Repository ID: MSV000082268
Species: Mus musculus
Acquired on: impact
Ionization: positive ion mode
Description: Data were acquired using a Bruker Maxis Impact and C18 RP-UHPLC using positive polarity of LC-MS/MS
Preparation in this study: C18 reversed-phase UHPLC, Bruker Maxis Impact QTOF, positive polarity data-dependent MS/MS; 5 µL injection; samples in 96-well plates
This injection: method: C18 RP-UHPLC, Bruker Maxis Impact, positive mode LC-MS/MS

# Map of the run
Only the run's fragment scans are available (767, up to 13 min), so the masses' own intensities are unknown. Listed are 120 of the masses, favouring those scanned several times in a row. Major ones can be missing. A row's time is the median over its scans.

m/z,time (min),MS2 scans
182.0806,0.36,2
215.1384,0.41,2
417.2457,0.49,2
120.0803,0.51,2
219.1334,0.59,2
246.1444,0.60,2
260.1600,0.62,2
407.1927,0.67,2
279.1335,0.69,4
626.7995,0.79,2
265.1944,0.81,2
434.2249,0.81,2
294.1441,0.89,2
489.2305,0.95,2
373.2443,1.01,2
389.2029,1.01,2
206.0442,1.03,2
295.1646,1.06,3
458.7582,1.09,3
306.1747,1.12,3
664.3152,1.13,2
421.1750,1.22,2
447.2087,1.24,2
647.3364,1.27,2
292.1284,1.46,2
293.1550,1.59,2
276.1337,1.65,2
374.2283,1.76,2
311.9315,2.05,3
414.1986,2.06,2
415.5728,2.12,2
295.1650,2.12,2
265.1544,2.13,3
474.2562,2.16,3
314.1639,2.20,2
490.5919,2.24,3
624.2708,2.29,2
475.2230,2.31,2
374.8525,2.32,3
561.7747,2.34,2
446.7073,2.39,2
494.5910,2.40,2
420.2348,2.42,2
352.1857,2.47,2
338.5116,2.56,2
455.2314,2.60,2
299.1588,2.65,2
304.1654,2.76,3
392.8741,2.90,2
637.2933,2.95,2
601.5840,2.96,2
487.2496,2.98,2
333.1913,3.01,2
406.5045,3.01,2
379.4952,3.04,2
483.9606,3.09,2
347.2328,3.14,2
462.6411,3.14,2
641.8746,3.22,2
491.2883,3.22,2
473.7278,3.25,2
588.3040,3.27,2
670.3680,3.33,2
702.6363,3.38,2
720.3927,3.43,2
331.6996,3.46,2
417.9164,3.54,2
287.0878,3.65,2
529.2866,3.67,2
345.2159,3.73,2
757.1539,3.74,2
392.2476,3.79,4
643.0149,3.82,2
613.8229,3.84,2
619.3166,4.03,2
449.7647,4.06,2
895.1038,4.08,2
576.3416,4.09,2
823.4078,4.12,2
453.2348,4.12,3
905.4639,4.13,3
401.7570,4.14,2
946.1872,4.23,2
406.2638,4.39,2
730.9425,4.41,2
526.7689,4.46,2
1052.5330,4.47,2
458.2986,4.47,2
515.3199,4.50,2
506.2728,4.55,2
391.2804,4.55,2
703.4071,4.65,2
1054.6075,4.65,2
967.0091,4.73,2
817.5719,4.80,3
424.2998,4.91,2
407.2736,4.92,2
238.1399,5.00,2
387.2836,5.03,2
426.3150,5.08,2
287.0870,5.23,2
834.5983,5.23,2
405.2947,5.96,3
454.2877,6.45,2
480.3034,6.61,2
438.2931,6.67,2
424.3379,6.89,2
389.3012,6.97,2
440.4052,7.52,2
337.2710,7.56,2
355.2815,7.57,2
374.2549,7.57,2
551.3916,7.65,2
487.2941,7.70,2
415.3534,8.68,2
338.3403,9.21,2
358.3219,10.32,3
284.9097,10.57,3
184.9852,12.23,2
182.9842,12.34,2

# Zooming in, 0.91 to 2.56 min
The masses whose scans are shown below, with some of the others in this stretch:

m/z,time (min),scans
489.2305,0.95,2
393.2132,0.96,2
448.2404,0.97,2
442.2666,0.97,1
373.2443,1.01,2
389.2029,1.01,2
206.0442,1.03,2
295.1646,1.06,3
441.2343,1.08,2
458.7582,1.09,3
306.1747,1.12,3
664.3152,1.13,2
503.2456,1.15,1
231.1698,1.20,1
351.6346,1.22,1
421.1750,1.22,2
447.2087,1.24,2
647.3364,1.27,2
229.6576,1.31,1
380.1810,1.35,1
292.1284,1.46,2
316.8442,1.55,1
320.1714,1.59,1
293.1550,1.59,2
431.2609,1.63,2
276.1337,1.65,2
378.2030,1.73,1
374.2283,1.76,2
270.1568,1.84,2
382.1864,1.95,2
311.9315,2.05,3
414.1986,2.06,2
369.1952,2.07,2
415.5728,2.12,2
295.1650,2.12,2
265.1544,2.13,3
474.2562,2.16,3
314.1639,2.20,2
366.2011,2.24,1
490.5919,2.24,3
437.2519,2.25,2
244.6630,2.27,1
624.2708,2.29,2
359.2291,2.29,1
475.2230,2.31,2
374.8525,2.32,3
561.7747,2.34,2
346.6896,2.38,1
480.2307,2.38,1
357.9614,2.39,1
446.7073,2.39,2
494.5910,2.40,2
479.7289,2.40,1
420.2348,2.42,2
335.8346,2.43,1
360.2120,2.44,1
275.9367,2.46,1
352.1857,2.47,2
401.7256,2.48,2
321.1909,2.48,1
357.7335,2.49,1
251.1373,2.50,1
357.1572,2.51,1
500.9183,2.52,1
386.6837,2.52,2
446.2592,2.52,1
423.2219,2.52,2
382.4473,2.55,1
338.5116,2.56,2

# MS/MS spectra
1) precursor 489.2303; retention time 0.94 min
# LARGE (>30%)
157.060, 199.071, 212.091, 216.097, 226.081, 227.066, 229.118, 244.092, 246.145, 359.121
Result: [M+H]+ of C19H32N6O9; a weak lead is CCC(C)C(NC(=O)C(CC(N)=O)NC(=O)C(CCC(=O)O)NC(=O)C(N)CC(N)=O)C(=O)O or something close to it. (p = 0.52).
Chance of each structure for C19H32N6O9 [M+H]+: 0.25 CCC(C)C(NC(=O)C(CC(N)=O)NC(=O)C(CCC(=O)O)NC(=O)C(N)CC(N)=O)C(=O)O | 0.08 CC(C)CC(NC(=O)C(CC(N)=O)NC(=O)C(CCC(=O)O)NC(=O)C(N)CC(N)=O)C(=O)O (in silico) | 0.67 none of these

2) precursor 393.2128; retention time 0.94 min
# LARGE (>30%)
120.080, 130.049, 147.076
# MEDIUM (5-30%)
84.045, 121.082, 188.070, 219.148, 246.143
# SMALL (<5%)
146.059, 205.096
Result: [M+H]+ of C19H28N4O5; a weak lead is Val-Phe-Gln, CC(C)C(N)C(=O)NC(Cc1ccccc1)C(=O)NC(CCC(N)=O)C(=O)O or something close to it. (p = 0.67) Class: Polypeptides.

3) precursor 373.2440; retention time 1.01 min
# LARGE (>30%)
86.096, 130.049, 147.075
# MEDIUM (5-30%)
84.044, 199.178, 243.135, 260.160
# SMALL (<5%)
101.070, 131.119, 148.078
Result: Ion C17H33N4O5+, likely [M+H]+ of C17H32N4O5; structure open. (p = 1.00).
Chance of each structure for C17H32N4O5 [M+H]+: 0.12 Leu-Leu-Gln, CC(C)CC(N)C(=O)NC(CC(C)C)C(=O)NC(CCC(N)=O)C(=O)O | 0.09 Ile-Ile-Gln, CCC(C)C(N)C(=O)NC(C(=O)NC(CCC(N)=O)C(=O)O)C(C)CC | 0.08 Leu-Ile-Gln, CCC(C)C(NC(=O)C(N)CC(C)C)C(=O)NC(CCC(N)=O)C(=O)O | 0.07 Ile-Leu-Gln, CCC(C)C(N)C(=O)NC(CC(C)C)C(=O)NC(CCC(N)=O)C(=O)O | 0.64 none of these

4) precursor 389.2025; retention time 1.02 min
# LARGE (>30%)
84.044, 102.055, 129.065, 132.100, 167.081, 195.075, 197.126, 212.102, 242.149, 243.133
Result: [M+H]+ of C16H28N4O7; a weak lead is Glu-Gln-Leu, CC(C)CC(NC(=O)C(CCC(N)=O)NC(=O)C(N)CCC(=O)O)C(=O)O or something close to it. (p = 0.51). Class: Carboxylic acids and derivatives.
Chance of each structure for C16H28N4O7 [M+H]+: 0.24 Glu-Gln-Leu, CC(C)CC(NC(=O)C(CCC(N)=O)NC(=O)C(N)CCC(=O)O)C(=O)O | 0.06 Glu-Gln-Ile, CCC(C)C(NC(=O)C(CCC(N)=O)NC(=O)C(N)CCC(=O)O)C(=O)O | 0.03 Gln-Glu-Leu, CC(C)CC(NC(=O)C(CCC(=O)O)NC(=O)C(N)CCC(N)=O)C(=O)O | 0.67 none of these

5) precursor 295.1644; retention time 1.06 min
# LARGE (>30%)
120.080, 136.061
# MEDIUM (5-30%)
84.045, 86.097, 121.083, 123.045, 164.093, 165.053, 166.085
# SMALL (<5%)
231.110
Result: Ion C15H23N2O4+, likely [M+H]+ of C15H22N2O4; structure open. (p = 0.80).
Chance of each structure for C15H22N2O4 [M+H]+: 0.12 H-Leu-Tyr-OH, CC(C)CC(N)C(=O)NC(Cc1ccc(O)cc1)C(=O)O | 0.03 Ile-Tyr, CCC(C)C(N)C(=O)NC(Cc1ccc(O)cc1)C(=O)O | 0.85 none of these

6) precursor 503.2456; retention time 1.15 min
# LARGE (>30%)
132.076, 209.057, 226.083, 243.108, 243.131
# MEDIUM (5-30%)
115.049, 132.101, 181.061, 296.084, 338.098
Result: Ion C20H35N6O9+, likely [M+H]+ of C20H34N6O9; structure open. (p = 0.95). Class: Polypeptides.
Chance of each structure for C20H34N6O9 [M+H]+: 0.08 CC(C)CC(NC(=O)C(CCC(=O)O)NC(=O)C(CCC(N)=O)NC(=O)C(N)CC(N)=O)C(=O)O (in silico) | 0.03 CCC(C)C(NC(=O)C(CCC(=O)O)NC(=O)C(CCC(N)=O)NC(=O)C(N)CC(N)=O)C(=O)O (in silico) | 0.89 none of these

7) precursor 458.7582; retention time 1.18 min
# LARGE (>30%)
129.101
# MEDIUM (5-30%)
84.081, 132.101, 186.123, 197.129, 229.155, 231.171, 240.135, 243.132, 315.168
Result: Low-mass fragments fit 84.081 C5H10N+. No confident formula. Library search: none.

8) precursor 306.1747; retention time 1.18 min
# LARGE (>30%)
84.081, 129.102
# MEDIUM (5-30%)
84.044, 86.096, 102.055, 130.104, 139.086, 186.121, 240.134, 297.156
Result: Low-mass fragments fit 102.055 C4H8NO2+, 86.096 C5H12N+, 84.081 C5H10N+, 84.044 C4H6NO+. No confident formula. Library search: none.

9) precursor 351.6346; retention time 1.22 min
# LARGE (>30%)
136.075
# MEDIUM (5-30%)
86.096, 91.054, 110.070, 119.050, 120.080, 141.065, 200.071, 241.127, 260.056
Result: Low-mass fragments fit 91.054 C7H7+, 86.096 C5H12N+. No confident formula. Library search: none.

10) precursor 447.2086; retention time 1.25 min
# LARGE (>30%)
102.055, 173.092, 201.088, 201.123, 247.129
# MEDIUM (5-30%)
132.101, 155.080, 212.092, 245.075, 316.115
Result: Ion C18H31N4O9+, likely [M+H]+ of C18H30N4O9; structure open. (p = 0.99). Class: Polypeptides.
Chance of each structure for C18H30N4O9 [M+H]+: 0.10 CC(C)CC(NC(=O)C(CC(=O)O)NC(=O)C(CCC(=O)O)NC(=O)C(C)N)C(=O)O (in silico) | 0.03 CCC(C)C(NC(=O)C(CC(=O)O)NC(=O)C(CCC(=O)O)NC(=O)C(C)N)C(=O)O (in silico) | 0.87 none of these

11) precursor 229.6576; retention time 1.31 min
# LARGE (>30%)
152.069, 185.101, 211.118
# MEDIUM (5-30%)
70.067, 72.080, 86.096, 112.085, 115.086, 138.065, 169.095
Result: No confident formula. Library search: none.

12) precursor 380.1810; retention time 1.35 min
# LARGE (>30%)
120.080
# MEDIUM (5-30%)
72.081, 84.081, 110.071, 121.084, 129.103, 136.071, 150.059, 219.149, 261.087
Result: [M+H]+ of C18H25N3O6; a weak lead is Asp-Val-Phe, CC(C)C(NC(=O)C(N)CC(=O)O)C(=O)NC(Cc1ccccc1)C(=O)O or something close to it. (p = 0.52)

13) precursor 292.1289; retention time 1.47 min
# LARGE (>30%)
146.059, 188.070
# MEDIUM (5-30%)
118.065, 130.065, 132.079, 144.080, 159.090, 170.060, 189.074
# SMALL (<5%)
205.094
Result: [M+H]+ of C14H17N3O4; a weak lead is NC(CO)C(=O)NC(Cc1c[nH]c2ccccc12)C(=O)O or something close to it. (p = 0.68)

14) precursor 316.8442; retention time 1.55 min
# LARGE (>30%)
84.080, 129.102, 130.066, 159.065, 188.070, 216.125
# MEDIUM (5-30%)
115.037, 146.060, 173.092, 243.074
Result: Low-mass fragments fit 84.080 C5H10N+. No confident formula. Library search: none.

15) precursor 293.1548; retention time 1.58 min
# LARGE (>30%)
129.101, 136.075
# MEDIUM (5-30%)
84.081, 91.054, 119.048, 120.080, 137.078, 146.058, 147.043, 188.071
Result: Low-mass fragments fit 91.054 C7H7+, 84.081 C5H10N+. No confident formula. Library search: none.

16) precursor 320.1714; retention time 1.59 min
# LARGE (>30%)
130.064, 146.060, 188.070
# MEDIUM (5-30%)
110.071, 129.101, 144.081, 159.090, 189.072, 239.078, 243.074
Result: Tentative composition C15H22N5O3+. The call may need more than this one scan. (p = 0.63).
Chance of each structure for C15H21N5O3 [M+H]+: 0.33 N=C(N)NCCCC1NC(=O)C(Cc2ccc(O)cc2)NC1=O | 0.67 none of these

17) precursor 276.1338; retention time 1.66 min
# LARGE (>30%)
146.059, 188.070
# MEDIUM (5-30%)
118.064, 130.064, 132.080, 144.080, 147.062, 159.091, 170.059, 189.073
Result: [M+H]+ of C14H17N3O3; probably Alanyl-tryptophan, CC(N)C(=O)NC(Cc1c[nH]c2ccccc12)C(=O)O or a near isomer. (p = 0.71)

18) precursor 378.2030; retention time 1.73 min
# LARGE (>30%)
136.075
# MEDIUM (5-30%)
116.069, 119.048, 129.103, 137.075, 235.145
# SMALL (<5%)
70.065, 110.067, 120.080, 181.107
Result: [M+H]+ of C19H27N3O5; probably Tyr-Val-Pro, CC(C)C(NC(=O)C(N)Cc1ccc(O)cc1)C(=O)N1CCCC1C(=O)O or a near isomer. (p = 0.78) Class: Carboxylic acids and derivatives.

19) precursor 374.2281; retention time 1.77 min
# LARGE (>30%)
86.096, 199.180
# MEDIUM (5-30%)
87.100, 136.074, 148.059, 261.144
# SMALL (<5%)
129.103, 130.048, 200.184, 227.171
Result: [M+H]+ of C17H31N3O6; a weak lead is Ile-Ile-Glu, CCC(C)C(N)C(=O)NC(C(=O)NC(CCC(=O)O)C(=O)O)C(C)CC or something close to it. (p = 0.51).
Chance of each structure for C17H31N3O6 [M+H]+: 0.16 Ile-Ile-Glu, CCC(C)C(N)C(=O)NC(C(=O)NC(CCC(=O)O)C(=O)O)C(C)CC | 0.10 Leu-Leu-Glu, CC(C)CC(N)C(=O)NC(CC(C)C)C(=O)NC(CCC(=O)O)C(=O)O | 0.07 Ile-Leu-Glu, CCC(C)C(N)C(=O)NC(CC(C)C)C(=O)NC(CCC(=O)O)C(=O)O | 0.05 Leu-Ile-Glu, CCC(C)C(NC(=O)C(N)CC(C)C)C(=O)NC(CCC(=O)O)C(=O)O | 0.62 none of these

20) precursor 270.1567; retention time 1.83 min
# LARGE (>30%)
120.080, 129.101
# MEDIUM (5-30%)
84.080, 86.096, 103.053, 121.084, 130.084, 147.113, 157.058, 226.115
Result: Low-mass fragments fit 86.096 C5H12N+, 84.080 C5H10N+. No confident formula. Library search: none.

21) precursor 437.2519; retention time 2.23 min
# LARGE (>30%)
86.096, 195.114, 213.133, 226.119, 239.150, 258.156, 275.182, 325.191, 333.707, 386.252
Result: Low-mass fragments fit 86.096 C5H12N+. No confident formula. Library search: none.

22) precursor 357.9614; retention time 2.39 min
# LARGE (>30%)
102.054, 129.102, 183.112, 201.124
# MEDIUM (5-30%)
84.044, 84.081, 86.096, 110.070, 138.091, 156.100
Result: Low-mass fragments fit 102.054 C4H8NO2+, 86.096 C5H12N+, 84.081 C5H10N+, 84.044 C4H6NO+. No confident formula. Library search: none.

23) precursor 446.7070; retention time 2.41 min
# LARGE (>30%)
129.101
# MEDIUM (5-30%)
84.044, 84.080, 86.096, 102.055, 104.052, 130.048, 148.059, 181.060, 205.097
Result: Low-mass fragments fit 102.055 C4H8NO2+, 86.096 C5H12N+, 84.080 C5H10N+, 84.044 C4H6NO+. No confident formula. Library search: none.

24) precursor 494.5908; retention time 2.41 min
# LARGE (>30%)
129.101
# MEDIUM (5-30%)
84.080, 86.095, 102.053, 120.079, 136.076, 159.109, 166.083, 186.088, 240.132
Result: Low-mass fragments fit 102.053 C4H8NO2+, 86.095 C5H12N+, 84.080 C5H10N+. No confident formula. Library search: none.

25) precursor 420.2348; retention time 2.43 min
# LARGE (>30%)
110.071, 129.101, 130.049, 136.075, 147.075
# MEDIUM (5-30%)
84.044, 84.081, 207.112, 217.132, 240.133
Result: Low-mass fragments fit 84.081 C5H10N+. No confident formula. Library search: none.

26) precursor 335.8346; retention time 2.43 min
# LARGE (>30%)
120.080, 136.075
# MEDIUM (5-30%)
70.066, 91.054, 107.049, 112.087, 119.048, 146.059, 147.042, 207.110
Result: Low-mass fragments fit 91.054 C7H7+, 70.066 C4H8N+. No confident formula. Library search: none.

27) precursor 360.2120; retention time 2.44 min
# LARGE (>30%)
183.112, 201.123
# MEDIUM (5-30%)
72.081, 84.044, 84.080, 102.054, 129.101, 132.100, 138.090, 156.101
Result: [M+H]+ of C16H29N3O6; a weak lead is Glu-Val-Leu, CC(C)CC(NC(=O)C(NC(=O)C(N)CCC(=O)O)C(C)C)C(=O)O or something close to it. (p = 0.51).
Chance of each structure for C16H29N3O6 [M+H]+: 0.32 Glu-Val-Leu, CC(C)CC(NC(=O)C(NC(=O)C(N)CCC(=O)O)C(C)C)C(=O)O | 0.11 Glu-Val-Ile, CCC(C)C(NC(=O)C(NC(=O)C(N)CCC(=O)O)C(C)C)C(=O)O | 0.57 none of these

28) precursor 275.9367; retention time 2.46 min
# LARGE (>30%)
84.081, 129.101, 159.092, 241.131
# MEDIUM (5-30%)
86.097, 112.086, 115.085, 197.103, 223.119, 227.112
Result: No confident formula. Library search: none.

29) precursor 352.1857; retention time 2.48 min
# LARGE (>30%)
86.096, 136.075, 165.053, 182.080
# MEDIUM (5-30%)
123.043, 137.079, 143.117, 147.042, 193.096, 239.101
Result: [M+H]+ of C17H25N3O5; a weak lead is Leu-Gly-Tyr, CC(C)CC(N)C(=O)NCC(=O)NC(Cc1ccc(O)cc1)C(=O)O or something close to it. (p = 0.51)

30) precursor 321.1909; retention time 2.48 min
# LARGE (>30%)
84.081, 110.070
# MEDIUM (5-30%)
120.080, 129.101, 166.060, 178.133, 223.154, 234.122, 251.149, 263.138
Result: Low-mass fragments fit 84.081 C5H10N+. Ranked ion formulas (unconfirmed): C16H25N4O3+ 0.17. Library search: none.

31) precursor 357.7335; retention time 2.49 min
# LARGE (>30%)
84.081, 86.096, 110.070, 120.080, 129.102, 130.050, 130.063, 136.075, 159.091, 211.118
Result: Low-mass fragments fit 86.096 C5H12N+, 84.081 C5H10N+. No confident formula. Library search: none.

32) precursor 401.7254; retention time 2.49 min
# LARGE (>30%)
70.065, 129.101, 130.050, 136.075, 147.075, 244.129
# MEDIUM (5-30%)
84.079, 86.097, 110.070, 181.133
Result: Low-mass fragments fit 147.075 C5H11N2O3+, 86.097 C5H12N+, 84.079 C5H10N+, 70.065 C4H8N+. No confident formula. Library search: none.

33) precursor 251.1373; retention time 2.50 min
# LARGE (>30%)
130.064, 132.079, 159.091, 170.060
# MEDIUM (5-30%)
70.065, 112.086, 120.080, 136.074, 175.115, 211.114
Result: Low-mass fragments fit 70.065 C4H8N+. Ranked ion formulas (unconfirmed): C13H19N2O3+ 0.29. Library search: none.

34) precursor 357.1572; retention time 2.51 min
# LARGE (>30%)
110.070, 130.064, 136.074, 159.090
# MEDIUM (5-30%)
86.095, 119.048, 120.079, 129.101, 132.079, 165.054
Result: Low-mass fragments fit 86.095 C5H12N+. No confident formula. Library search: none.

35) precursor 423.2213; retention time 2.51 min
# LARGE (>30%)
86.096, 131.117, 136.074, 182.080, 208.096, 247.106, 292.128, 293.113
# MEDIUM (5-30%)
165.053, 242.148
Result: [M+H]+ of C20H30N4O6; a weak lead is Leu-Gln-Tyr, CC(C)CC(N)C(=O)NC(CCC(N)=O)C(=O)NC(Cc1ccc(O)cc1)C(=O)O or something close to it. (p = 0.52).
Chance of each structure for C20H30N4O6 [M+H]+: 0.41 Leu-Gln-Tyr, CC(C)CC(N)C(=O)NC(CCC(N)=O)C(=O)NC(Cc1ccc(O)cc1)C(=O)O | 0.16 Ile-Gln-Tyr, CCC(C)C(N)C(=O)NC(CCC(N)=O)C(=O)NC(Cc1ccc(O)cc1)C(=O)O | 0.43 none of these

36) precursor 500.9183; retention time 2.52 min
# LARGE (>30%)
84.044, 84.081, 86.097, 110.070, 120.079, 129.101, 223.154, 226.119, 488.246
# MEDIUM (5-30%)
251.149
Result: Low-mass fragments fit 86.097 C5H12N+, 84.081 C5H10N+, 84.044 C4H6NO+. No confident formula. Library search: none.

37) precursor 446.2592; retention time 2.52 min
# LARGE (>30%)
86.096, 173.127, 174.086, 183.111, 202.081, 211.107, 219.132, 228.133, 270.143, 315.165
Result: Tentative composition C19H36N5O7+. (p = 0.74).
Chance of each structure for C19H35N5O7 [M+H]+: 0.10 CCC(C)C(NC(=O)C(N)CC(N)=O)C(=O)NC(CO)C(=O)NC(CC(C)C)C(=O)O | 0.04 CCC(C)C(NC(=O)C(CO)NC(=O)C(CC(N)=O)NC(=O)C(N)CC(C)C)C(=O)O (in silico) | 0.86 none of these

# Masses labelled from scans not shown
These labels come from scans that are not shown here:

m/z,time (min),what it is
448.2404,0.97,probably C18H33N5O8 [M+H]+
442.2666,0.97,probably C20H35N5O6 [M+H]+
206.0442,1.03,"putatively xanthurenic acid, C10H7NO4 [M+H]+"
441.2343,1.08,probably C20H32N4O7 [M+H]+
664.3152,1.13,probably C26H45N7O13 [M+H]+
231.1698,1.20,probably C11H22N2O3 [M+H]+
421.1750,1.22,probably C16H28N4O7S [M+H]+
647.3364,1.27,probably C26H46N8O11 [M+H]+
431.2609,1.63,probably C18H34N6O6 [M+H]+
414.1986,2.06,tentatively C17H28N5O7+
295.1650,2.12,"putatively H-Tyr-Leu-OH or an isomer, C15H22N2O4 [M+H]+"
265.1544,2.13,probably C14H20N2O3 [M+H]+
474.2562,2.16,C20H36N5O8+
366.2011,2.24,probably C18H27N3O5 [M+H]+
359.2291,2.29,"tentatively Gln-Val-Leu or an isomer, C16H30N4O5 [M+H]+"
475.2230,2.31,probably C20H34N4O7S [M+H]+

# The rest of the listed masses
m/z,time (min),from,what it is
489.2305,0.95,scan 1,"tentatively CCC(C)C(NC(=O)C(CC(N)=O)NC(=O)C(CCC(=O)O)NC(=O)C(N)CC(N)=O)C(=O)O or an isomer, C19H32N6O9 [M+H]+"
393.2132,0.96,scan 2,"tentatively Val-Phe-Gln or an isomer, C19H28N4O5 [M+H]+"
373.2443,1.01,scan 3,probably C17H32N4O5 [M+H]+
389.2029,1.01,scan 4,"tentatively Glu-Gln-Leu or an isomer, C16H28N4O7 [M+H]+"
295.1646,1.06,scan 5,probably C15H22N2O4 [M+H]+
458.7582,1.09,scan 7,not assigned
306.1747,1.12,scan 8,not assigned
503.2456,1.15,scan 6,probably C20H34N6O9 [M+H]+
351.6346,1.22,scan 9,not assigned
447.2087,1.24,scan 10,probably C18H30N4O9 [M+H]+
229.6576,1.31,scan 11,not assigned
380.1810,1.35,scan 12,"tentatively Asp-Val-Phe or an isomer, C18H25N3O6 [M+H]+"
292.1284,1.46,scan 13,"tentatively NC(CO)C(=O)NC(Cc1c[nH]c2ccccc12)C(=O)O or an isomer, C14H17N3O4 [M+H]+"
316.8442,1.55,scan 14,not assigned
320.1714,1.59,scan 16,tentatively C15H22N5O3+
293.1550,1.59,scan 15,not assigned
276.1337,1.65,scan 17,"likely Alanyl-tryptophan or an isomer, C14H17N3O3 [M+H]+"
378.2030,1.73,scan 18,"likely Tyr-Val-Pro or an isomer, C19H27N3O5 [M+H]+"
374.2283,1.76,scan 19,"tentatively Ile-Ile-Glu or an isomer, C17H31N3O6 [M+H]+"
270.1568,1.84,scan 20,not assigned
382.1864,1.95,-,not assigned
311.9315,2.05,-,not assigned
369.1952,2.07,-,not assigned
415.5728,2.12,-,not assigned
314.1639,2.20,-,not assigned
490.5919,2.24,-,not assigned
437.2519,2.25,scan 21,not assigned
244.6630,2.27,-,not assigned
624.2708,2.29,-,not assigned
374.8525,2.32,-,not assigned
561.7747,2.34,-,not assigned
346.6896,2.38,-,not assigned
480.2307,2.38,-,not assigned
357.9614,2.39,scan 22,not assigned
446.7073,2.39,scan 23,not assigned
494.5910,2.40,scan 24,not assigned
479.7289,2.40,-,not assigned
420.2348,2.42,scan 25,not assigned
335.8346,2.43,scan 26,not assigned
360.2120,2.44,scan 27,"tentatively Glu-Val-Leu or an isomer, C16H29N3O6 [M+H]+"
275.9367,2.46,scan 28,not assigned
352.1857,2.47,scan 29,"tentatively Leu-Gly-Tyr or an isomer, C17H25N3O5 [M+H]+"
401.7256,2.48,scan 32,not assigned
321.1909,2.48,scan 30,not assigned
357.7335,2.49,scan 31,not assigned
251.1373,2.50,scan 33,not assigned
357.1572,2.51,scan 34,not assigned
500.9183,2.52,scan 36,not assigned
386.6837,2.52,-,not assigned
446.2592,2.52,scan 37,tentatively C19H36N5O7+
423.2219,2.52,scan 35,"tentatively Leu-Gln-Tyr or an isomer, C20H30N4O6 [M+H]+"
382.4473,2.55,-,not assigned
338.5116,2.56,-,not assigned